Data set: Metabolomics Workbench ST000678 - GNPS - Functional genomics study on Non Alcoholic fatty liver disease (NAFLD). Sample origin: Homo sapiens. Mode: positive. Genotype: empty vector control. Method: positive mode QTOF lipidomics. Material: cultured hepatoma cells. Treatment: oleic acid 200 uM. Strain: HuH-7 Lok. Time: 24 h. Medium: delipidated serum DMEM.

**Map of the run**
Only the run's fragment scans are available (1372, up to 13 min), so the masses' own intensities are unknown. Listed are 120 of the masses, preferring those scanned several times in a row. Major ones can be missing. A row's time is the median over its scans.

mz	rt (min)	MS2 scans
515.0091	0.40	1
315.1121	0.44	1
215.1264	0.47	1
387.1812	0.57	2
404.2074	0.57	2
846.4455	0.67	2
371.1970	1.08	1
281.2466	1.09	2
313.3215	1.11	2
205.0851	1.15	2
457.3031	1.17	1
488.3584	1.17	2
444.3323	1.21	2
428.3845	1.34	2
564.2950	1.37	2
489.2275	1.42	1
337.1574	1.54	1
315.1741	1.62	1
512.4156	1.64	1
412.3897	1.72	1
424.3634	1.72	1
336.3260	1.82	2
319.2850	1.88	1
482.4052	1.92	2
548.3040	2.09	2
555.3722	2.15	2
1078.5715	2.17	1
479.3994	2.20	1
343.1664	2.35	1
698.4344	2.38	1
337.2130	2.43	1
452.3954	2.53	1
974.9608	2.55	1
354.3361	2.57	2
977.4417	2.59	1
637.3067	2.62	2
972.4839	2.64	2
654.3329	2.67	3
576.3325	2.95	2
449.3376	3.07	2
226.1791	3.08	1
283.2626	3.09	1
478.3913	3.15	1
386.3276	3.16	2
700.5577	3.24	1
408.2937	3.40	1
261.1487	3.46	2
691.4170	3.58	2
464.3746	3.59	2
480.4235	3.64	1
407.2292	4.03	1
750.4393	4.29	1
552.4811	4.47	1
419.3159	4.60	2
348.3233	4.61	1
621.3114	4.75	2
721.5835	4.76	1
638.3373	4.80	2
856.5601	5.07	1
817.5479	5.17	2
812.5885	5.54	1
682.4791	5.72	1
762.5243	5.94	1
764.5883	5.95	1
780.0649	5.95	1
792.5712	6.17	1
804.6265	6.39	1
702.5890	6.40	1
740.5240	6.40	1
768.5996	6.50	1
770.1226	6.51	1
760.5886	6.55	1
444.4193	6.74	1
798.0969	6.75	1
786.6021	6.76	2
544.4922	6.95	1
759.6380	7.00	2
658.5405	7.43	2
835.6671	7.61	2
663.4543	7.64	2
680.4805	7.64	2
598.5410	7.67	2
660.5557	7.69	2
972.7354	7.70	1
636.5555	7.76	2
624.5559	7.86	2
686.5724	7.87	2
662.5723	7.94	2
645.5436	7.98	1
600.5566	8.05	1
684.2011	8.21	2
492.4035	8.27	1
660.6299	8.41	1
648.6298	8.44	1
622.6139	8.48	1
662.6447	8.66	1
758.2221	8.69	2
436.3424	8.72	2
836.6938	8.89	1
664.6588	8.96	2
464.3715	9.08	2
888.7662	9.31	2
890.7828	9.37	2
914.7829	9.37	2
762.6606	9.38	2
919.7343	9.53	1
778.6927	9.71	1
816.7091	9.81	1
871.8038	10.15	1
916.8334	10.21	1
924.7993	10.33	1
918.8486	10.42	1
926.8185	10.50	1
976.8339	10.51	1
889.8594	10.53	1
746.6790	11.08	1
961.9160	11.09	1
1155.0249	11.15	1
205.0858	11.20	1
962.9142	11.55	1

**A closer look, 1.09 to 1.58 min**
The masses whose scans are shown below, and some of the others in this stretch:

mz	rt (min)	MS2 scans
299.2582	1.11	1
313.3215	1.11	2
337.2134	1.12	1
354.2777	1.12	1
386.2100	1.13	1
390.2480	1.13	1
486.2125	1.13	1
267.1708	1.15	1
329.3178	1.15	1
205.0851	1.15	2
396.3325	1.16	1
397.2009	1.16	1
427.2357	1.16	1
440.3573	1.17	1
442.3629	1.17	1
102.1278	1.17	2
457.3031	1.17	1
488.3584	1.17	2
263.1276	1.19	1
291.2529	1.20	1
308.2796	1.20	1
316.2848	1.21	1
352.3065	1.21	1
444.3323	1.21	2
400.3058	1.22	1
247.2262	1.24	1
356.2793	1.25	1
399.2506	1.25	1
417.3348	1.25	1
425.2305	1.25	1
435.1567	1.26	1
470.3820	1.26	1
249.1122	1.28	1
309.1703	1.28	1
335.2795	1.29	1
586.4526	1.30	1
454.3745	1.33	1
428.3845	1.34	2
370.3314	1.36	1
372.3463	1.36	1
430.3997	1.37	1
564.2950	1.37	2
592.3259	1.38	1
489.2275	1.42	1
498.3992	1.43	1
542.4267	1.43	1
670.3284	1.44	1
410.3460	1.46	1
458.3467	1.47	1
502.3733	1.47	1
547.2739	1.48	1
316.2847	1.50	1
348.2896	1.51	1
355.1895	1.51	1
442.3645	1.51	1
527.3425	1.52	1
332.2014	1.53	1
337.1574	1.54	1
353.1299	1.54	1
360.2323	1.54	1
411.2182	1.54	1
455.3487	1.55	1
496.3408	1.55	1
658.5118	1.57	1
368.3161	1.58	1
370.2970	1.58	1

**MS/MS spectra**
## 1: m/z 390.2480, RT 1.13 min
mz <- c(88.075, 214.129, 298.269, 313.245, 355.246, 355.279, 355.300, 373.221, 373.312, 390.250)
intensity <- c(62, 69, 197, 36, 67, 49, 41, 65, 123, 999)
Mass differences fit NH3 to 373.221.

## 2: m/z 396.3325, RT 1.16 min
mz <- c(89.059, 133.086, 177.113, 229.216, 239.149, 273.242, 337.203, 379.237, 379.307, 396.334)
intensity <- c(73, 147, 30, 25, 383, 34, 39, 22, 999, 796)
Tentatively 2-[2-[2-[2-(2-decoxyethoxy)ethoxy]ethoxy]ethoxy]ethanol, CCCCCCCCCCOCCOCCOCCOCCOCCO or a related isomer (C20H42O6, [M+NH4]+). Estimated probability 0.50.
Annotated peaks: 89.059: C4H9O2+; 133.086: C6H13O3+; 239.149: C10H23O6+ (loss of C10H23N); 379.307: C20H43O6+ (loss of NH3); 396.334: precursor
Chance of each structure for C20H42O6 [M+NH4]+: 2-[2-[2-[2-(2-decoxyethoxy)ethoxy]ethoxy]ethoxy]ethanol, CCCCCCCCCCOCCOCCOCCOCCOCCO: 0.35; CC(C)CCCCCCCOCCOCCOCCOCCOCCO: 0.11; CCCCCCC(C)CCOCCOCCOCCOCCOCCO: 0.05; CCCCC(C)CCCCOCCOCCOCCOCCOCCO: 0.05; CCCCCCCC(C)COCCOCCOCCOCCOCCO: 0.05; something else: 0.39

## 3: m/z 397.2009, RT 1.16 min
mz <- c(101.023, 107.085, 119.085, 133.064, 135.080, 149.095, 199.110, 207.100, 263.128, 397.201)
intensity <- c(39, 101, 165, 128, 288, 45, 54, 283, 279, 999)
Ion formula probably C24H29O5+. Estimated probability 0.58.
Annotated peaks: 101.023: C4H5O3+; 107.085: C8H11+; 119.085: C9H11+; 135.080: C9H11O+; 149.095: C10H13O+; 199.110: C14H15O+ (loss of C10H14O4); 207.100: C12H15O3+ (loss of C12H14O2); 263.128: C15H19O4+ (loss of C9H10O); 397.201: precursor
Chance of each structure for C24H30O6 [M+H-H2O]+: Dimethyldibenzylidene sorbitol, Cc1ccc(C2OC3COC(c4ccc(C)c(C)c4)OC3C(C(O)CO)O2)cc1C: 0.10; Cc1cc(C)cc(C2OC3COC(c4cc(C)cc(C)c4)OC3C(C(O)CO)O2)c1: 0.03; something else: 0.87

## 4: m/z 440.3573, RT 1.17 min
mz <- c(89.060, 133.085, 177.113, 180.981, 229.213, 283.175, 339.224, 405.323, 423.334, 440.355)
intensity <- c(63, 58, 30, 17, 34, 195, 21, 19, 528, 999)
Tentatively CCCCCCCCCCOCCOCCOCCOCCOCCOCCO or a related isomer (C22H46O7, [M+NH4]+). Estimated probability 0.60.
Annotated peaks: 89.060: C4H9O2+; 133.085: C6H13O3+; 177.113: C8H17O4+; 283.175: C12H27O7+ (loss of C10H23N); 423.334: C22H47O7+ (loss of NH3); 440.355: precursor

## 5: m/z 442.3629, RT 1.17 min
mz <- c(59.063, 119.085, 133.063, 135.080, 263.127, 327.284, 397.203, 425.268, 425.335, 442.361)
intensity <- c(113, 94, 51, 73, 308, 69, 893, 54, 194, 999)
Mass differences fit NH3 to 425.335. Low-mass fragments fit 119.085 C9H11+.

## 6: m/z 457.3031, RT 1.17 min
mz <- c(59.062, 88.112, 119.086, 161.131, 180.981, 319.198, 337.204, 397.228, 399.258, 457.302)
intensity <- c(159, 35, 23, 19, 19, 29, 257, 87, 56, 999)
Low-mass fragments fit 119.086 C9H11+, 88.112 C5H14N+.

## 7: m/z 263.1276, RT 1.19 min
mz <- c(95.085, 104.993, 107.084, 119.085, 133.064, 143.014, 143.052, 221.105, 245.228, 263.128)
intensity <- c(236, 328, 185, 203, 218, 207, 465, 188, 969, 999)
Ion formula probably C15H19O4+.

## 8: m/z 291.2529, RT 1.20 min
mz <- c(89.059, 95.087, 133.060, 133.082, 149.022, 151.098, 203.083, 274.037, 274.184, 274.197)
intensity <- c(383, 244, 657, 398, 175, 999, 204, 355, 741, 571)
Low-mass fragments fit 89.059 C4H9O2+. Possible markers: 89.059 (polyethylene glycol unit).

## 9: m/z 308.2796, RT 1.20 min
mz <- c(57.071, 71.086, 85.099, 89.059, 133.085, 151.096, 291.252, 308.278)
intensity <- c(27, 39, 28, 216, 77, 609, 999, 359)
Ion formula probably C16H38NO4+. Estimated probability 0.69.
Annotated peaks: 151.096: C6H15O4+ (loss of C10H23N); 291.252: C16H35O4+ (loss of NH3); 308.278: precursor
Chance of each structure for C16H34O4 [M+NH4]+: 2-[2-(2-decoxyethoxy)ethoxy]ethanol, CCCCCCCCCCOCCOCCOCCO: 0.20; 2-[2-[2-(3-methylnonoxy)ethoxy]ethoxy]ethanol, CCCCCCC(C)CCOCCOCCOCCO: 0.04; 2-[2-[2-(8-methylnonoxy)ethoxy]ethoxy]ethanol, CC(C)CCCCCCCOCCOCCOCCO: 0.04; 2-[2-[2-(2-methylnonoxy)ethoxy]ethoxy]ethanol, CCCCCCCC(C)COCCOCCOCCO: 0.03; something else: 0.69

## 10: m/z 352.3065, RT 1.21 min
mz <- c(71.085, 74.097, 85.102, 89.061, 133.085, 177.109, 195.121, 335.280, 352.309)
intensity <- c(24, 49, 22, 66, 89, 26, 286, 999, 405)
Ion C18H42NO5+, likely [M+NH4]+ of C18H38O5; structure open. Estimated probability 0.92.
Annotated peaks: 195.121: C8H19O5+ (loss of C10H23N); 335.280: C18H39O5+ (loss of NH3); 352.309: precursor
Chance of each structure for C18H38O5 [M+NH4]+: 2-[2-[2-(2-decoxyethoxy)ethoxy]ethoxy]ethanol, CCCCCCCCCCOCCOCCOCCOCCO: 0.49; 2-[2-[2-[2-(8-methylnonoxy)ethoxy]ethoxy]ethoxy]ethanol, CC(C)CCCCCCCOCCOCCOCCOCCO: 0.04; something else: 0.47

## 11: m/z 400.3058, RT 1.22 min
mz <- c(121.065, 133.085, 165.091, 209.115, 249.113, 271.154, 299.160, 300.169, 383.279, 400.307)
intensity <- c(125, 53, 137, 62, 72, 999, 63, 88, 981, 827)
Ion formula C22H42NO5+; adduct and structure open. Estimated probability 1.00. Likely class: Benzene and substituted derivatives.
Annotated peaks: 121.065: C8H9O+; 165.091: C10H13O2+; 271.154: C14H23O5+ (loss of C8H19N); 383.279: C22H39O5+ (loss of NH3); 400.307: precursor

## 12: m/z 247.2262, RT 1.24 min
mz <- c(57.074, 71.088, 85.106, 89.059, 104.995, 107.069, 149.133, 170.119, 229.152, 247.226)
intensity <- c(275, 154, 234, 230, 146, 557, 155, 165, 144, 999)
Ion formula probably C14H31O3+. A better scan would help confirm this.

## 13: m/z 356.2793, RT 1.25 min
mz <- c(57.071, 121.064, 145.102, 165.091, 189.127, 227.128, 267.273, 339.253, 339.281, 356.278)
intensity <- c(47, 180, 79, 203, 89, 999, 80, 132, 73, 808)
Likely CC(C)(C)CC(C)(C)c1ccc(OCCOCCOCCO)cc1 (C20H34O4, [M+NH4]+). Estimated probability 0.74.
Annotated peaks: 121.064: C8H9O+; 145.102: C11H13+; 165.091: C10H13O2+; 189.127: C13H17O+; 227.128: C12H19O4+ (piece *c1ccc(OCCOCCOCCO)cc1); 339.253: C20H35O4+ (loss of NH3); 356.278: precursor
Chance of each structure for C20H34O4 [M+NH4]+: CC(C)(C)CC(C)(C)c1ccc(OCCOCCOCCO)cc1: 0.74; something else: 0.26

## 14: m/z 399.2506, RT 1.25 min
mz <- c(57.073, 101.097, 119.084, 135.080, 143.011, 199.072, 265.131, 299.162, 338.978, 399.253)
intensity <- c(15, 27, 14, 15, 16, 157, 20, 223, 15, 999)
[M+H]+ of C18H39O7P; best candidate, uncertain: Tri(butoxyethyl)phosphate, CCCCOCCOP(=O)(OCCOCCCC)OCCOCCCC. A better scan would help confirm this. Estimated probability 0.60.
Annotated peaks: 135.080: C9H11O+; 143.011: C2H8O5P+; 199.072: C6H16O5P+; 299.162: C12H28O6P+ (loss of C6H12O); 399.253: precursor
Chance of each structure for C18H39O7P [M+H]+: Tri(butoxyethyl)phosphate, CCCCOCCOP(=O)(OCCOCCCC)OCCOCCCC: 0.60; something else: 0.40

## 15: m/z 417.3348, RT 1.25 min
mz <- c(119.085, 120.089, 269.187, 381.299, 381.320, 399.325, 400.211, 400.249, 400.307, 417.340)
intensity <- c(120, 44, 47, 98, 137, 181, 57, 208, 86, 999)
Mass differences fit NH3 to 400.307, H2O to 399.325. Low-mass fragments fit 119.085 C9H11+.

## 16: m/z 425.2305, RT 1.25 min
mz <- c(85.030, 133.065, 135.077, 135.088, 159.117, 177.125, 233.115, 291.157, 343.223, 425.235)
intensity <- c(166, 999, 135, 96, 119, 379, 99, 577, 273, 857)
Low-mass fragments fit 159.117 C12H15+.

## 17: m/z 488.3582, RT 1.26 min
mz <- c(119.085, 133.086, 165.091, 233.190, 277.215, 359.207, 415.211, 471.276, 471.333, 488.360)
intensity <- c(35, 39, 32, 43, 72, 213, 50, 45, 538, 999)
Likely CC(C)(C)CC(C)(C)c1ccc(OCCOCCOCCOCCOCCOCCO)cc1 (C26H46O7, [M+NH4]+). Estimated probability 0.77.
Annotated peaks: 119.085: C9H11+; 165.091: C10H13O2+; 233.190: C16H25O+ (piece *CCOc1ccc(C(C)(C)CC(C)(C)C)cc1); 359.207: C18H31O7+ (piece *c1ccc(OCCOCCOCCOCCOCCOCCO)cc1); 471.333: C26H47O7+ (loss of NH3); 488.360: precursor
Chance of each structure for C26H46O7 [M+NH4]+: CC(C)(C)CC(C)(C)c1ccc(OCCOCCOCCOCCOCCOCCO)cc1: 0.77; something else: 0.23

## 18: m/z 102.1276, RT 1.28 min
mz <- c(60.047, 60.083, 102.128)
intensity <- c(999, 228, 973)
Ion formula probably C6H16N+.

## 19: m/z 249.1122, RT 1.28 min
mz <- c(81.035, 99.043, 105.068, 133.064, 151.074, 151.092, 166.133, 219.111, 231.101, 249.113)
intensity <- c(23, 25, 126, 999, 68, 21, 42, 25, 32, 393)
Candidate ion formulas, none certain: C14H17O4+, score 0.93. If right, neutral C14H16O4, [M+H]+. Under C14H17O4+: assigned ions: 151.074 C9H11O2+, 133.064 C9H9O+.

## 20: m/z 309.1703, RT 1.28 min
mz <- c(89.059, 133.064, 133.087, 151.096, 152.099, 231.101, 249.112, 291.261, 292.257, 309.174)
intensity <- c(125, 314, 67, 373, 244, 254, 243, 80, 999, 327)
Ion formula probably C17H25O5+. The call may need more than this one scan.

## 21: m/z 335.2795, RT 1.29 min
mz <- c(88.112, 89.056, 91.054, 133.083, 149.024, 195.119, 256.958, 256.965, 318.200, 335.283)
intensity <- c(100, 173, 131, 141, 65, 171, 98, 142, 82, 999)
Elutes with scan 10, and the two masses fit one molecule, C18H38O5, as [M+NH4]+ there and [M+H]+ here. The ion is then C18H39O5+.

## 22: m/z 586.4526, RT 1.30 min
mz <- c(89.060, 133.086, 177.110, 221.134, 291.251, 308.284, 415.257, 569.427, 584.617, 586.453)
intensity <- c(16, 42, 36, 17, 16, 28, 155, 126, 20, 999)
Mass differences fit NH3 to 569.427. Low-mass fragments fit 89.060 C4H9O2+.

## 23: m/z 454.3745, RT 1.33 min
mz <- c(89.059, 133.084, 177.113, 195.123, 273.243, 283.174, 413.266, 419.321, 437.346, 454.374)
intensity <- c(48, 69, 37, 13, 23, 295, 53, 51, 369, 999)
Tentatively CCCCCCCCCCCOCCOCCOCCOCCOCCOCCO or a related isomer (C23H48O7, [M+NH4]+). Estimated probability 0.50.
Annotated peaks: 89.059: C4H9O2+; 177.113: C8H17O4+; 283.174: C12H27O7+ (loss of C11H25N); 437.346: C23H49O7+ (loss of NH3); 454.374: precursor
Chance of each structure for C23H48O7 [M+NH4]+: CCCCCCCCCCCOCCOCCOCCOCCOCCOCCO: 0.39; CCCCCCCCCC(C)OCCOCCOCCOCCOCCOCCO (in silico): 0.03; something else: 0.58

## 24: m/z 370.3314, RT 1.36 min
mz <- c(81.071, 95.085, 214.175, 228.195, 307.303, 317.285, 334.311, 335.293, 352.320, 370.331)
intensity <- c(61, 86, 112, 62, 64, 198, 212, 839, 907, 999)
Ion C22H44NO3+, likely [M+H]+ of C22H43NO3; structure open. Estimated probability 0.79.
Annotated peaks: 95.085: C7H11+; 228.195: C13H26NO2+ (loss of C9H18O); 317.285: C22H37O+ (loss of 2 H2O + NH3); 334.311: C22H40NO+ (loss of 2 H2O); 335.293: C22H39O2+ (loss of H2O + NH3); 352.320: C22H42NO2+ (loss of H2O); 370.331: precursor

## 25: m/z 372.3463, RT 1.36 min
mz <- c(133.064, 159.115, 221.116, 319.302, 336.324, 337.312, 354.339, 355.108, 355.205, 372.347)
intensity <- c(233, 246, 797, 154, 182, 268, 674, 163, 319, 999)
Ion formula probably C22H46NO3+. A better scan would help confirm this.

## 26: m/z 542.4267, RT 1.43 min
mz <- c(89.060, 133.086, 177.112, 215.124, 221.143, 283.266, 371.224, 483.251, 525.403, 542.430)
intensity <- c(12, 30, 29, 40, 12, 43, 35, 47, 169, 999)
Low-mass fragments fit 89.060 C4H9O2+.

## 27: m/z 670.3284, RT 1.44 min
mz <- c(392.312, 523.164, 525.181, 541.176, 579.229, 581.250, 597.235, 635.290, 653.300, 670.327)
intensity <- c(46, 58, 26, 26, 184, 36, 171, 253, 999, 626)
Mass differences fit NH3 to 653.300, H2O + NH3 to 635.290.

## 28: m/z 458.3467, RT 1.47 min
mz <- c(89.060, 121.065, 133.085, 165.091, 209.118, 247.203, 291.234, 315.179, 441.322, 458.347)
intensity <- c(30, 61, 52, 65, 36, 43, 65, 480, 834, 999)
Ion C25H48NO6+, likely [M+NH4]+ of C25H44O6; structure open. Estimated probability 0.99.
Annotated peaks: 121.065: C8H9O+; 165.091: C10H13O2+; 209.118: C12H17O3+; 315.179: C16H27O6+ (loss of C9H21N); 441.322: C25H45O6+ (loss of NH3); 458.347: precursor
Chance of each structure for C25H44O6 [M+NH4]+: CCCCCCC(C)(C)c1ccc(OCCOCCOCCOCCOCCO)cc1: 0.50; CCCCCCCCCc1ccc(OCCOCCOCCOCCOCCO)cc1: 0.06; CCC(C)CCC(CC)c1ccc(OCCOCCOCCOCCOCCO)cc1: 0.04; CCCCCC(C)(CC)c1ccc(OCCOCCOCCOCCOCCO)cc1: 0.04; something else: 0.36

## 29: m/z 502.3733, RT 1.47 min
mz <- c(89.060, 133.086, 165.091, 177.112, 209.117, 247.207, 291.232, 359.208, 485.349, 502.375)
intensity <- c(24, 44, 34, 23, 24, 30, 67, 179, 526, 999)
Ion C27H52NO7+, likely [M+NH4]+ of C27H48O7; structure open. Estimated probability 0.90.
Annotated peaks: 165.091: C10H13O2+; 209.117: C12H17O3+; 359.208: C18H31O7+ (loss of C9H21N); 485.349: C27H49O7+ (loss of NH3); 502.375: precursor
Chance of each structure for C27H48O7 [M+NH4]+: CCCCCCC(C)(C)c1ccc(OCCOCCOCCOCCOCCOCCO)cc1: 0.13; CCCCCCCCCc1ccc(OCCOCCOCCOCCOCCOCCO)cc1: 0.12; something else: 0.75

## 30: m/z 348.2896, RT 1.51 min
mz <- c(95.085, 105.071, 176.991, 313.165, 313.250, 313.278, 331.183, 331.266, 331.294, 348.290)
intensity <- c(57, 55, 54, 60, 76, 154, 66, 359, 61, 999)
Ion formula C22H38NO2+; adduct and structure open. A better scan would help confirm this.

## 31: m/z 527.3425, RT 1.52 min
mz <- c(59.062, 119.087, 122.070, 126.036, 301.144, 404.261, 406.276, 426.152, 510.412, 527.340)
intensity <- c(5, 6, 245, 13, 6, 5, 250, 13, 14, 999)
Ion C30H47N4O2S+, likely [M]+ of C30H47N4O2S; structure open. Estimated probability 0.94. Likely class: Diazines.
Annotated peaks: 122.070: C6H8N3+; 527.340: precursor
Chance of each structure for C30H47N4O2S [M]+: CCCCCC=CCC=CCCCCCCCC(=O)OCCc1sc[n+](Cc2cnc(C)nc2N)c1C (in silico): 0.13; CCCCCC=CCC=CCCCCCCCC(=O)Nc1nc(C)ncc1C[n+]1csc(CCO)c1C (in silico): 0.06; something else: 0.81

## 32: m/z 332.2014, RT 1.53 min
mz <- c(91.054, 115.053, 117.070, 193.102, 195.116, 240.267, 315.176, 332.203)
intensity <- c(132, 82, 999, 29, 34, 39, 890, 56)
Ion formula probably C23H26NO+. Estimated probability 0.88.
Annotated peaks: 91.054: C7H7+; 115.053: C9H7+; 117.070: C9H9+; 315.176: C23H23O+ (loss of NH3); 332.203: precursor

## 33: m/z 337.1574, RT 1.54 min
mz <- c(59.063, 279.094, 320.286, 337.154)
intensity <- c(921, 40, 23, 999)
Ion formula probably C23H22NaO+. Another ion of the same compound would help confirm this.

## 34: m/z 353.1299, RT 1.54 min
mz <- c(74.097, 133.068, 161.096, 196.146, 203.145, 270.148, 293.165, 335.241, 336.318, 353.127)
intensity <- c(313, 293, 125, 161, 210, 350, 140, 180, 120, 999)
Low-mass fragments fit 74.097 C4H12N+.

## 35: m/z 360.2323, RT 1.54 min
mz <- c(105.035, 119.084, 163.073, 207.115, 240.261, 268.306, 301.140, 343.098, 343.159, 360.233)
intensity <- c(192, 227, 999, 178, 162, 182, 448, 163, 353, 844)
Unknown.

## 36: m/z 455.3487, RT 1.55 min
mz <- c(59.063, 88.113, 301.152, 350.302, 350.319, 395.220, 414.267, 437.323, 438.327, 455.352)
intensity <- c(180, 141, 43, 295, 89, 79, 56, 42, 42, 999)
Low-mass fragments fit 88.113 C5H14N+.

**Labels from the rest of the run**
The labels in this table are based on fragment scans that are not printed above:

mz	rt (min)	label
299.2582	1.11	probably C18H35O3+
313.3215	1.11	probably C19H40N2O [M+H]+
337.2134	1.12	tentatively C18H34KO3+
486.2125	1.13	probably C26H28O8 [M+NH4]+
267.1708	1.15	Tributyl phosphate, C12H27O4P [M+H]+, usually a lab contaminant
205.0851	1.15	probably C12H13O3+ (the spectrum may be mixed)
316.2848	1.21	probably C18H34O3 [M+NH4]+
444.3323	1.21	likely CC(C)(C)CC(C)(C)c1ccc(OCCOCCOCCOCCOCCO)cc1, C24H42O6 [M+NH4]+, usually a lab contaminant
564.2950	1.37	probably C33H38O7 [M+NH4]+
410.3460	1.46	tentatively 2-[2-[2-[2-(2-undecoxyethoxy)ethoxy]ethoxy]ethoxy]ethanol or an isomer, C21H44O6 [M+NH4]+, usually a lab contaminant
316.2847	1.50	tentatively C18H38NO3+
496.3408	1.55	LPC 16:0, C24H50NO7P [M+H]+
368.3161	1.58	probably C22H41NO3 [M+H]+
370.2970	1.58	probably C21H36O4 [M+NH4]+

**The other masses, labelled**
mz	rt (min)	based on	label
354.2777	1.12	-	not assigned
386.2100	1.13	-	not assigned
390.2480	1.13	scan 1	not assigned
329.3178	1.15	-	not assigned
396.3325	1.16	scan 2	tentatively 2-[2-[2-[2-(2-decoxyethoxy)ethoxy]ethoxy]ethoxy]ethanol or an isomer, C20H42O6 [M+NH4]+, usually a lab contaminant
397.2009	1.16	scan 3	tentatively C24H29O5+
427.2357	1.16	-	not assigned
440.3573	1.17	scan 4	tentatively CCCCCCCCCCOCCOCCOCCOCCOCCOCCO or an isomer, C22H46O7 [M+NH4]+, usually a lab contaminant
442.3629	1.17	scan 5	not assigned
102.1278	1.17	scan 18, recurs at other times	tentatively C6H16N+ (perhaps background, or a peak's tail)
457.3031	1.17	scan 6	not assigned
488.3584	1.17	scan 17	likely CC(C)(C)CC(C)(C)c1ccc(OCCOCCOCCOCCOCCOCCO)cc1, C26H46O7 [M+NH4]+, usually a lab contaminant
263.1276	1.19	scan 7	tentatively C15H19O4+
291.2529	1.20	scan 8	not assigned
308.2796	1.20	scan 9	tentatively C16H38NO4+, in a PEG-type series, so probably a contaminant
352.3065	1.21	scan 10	probably C18H38O5 [M+NH4]+, in a PEG-type series, so probably a contaminant
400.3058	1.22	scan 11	C22H42NO5+, in a PEG-type series, so probably a contaminant
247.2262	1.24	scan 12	tentatively C14H31O3+
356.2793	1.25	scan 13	likely CC(C)(C)CC(C)(C)c1ccc(OCCOCCOCCO)cc1, C20H34O4 [M+NH4]+, usually a lab contaminant
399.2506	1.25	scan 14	tentatively Tri(butoxyethyl)phosphate, C18H39O7P [M+H]+, usually a lab contaminant
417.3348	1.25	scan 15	not assigned
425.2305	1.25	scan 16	not assigned
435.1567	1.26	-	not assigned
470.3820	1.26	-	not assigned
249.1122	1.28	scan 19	not assigned
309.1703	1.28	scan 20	tentatively C17H25O5+
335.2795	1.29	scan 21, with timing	probably [M+H]+ of the molecule that gives 352.3065 (C18H38O5), in a PEG-type series, so probably a contaminant
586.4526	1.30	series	likely a PEG-type polymer or detergent, in a series with steps of C2H4O
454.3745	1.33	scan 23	tentatively CCCCCCCCCCCOCCOCCOCCOCCOCCOCCO or an isomer, C23H48O7 [M+NH4]+, usually a lab contaminant
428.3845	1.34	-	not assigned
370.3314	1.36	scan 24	probably C22H43NO3 [M+H]+
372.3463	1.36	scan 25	tentatively C22H46NO3+
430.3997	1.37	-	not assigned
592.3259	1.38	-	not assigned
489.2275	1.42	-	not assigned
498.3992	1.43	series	likely a PEG-type polymer or detergent, in a series with steps of C2H4O
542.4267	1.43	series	likely a PEG-type polymer or detergent, in a series with steps of C2H4O
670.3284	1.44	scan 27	not assigned
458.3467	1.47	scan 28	probably C25H44O6 [M+NH4]+
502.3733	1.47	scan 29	probably C27H48O7 [M+NH4]+
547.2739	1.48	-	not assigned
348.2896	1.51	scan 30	probably C22H38NO2+
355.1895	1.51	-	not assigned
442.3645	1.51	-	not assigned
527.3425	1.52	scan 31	probably C30H47N4O2S [M]+
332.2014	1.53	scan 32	tentatively C23H26NO+
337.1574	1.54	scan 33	tentatively C23H22NaO+
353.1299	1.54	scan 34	not assigned
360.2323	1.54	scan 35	not assigned
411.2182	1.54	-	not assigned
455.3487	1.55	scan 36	not assigned
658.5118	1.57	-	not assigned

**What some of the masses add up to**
- At 1.21 min, 2 masses probably come from one molecule, C18H38O5, in a PEG-type series, so probably a contaminant: 352.3065 [M+NH4]+ and 335.2795 [M+H]+.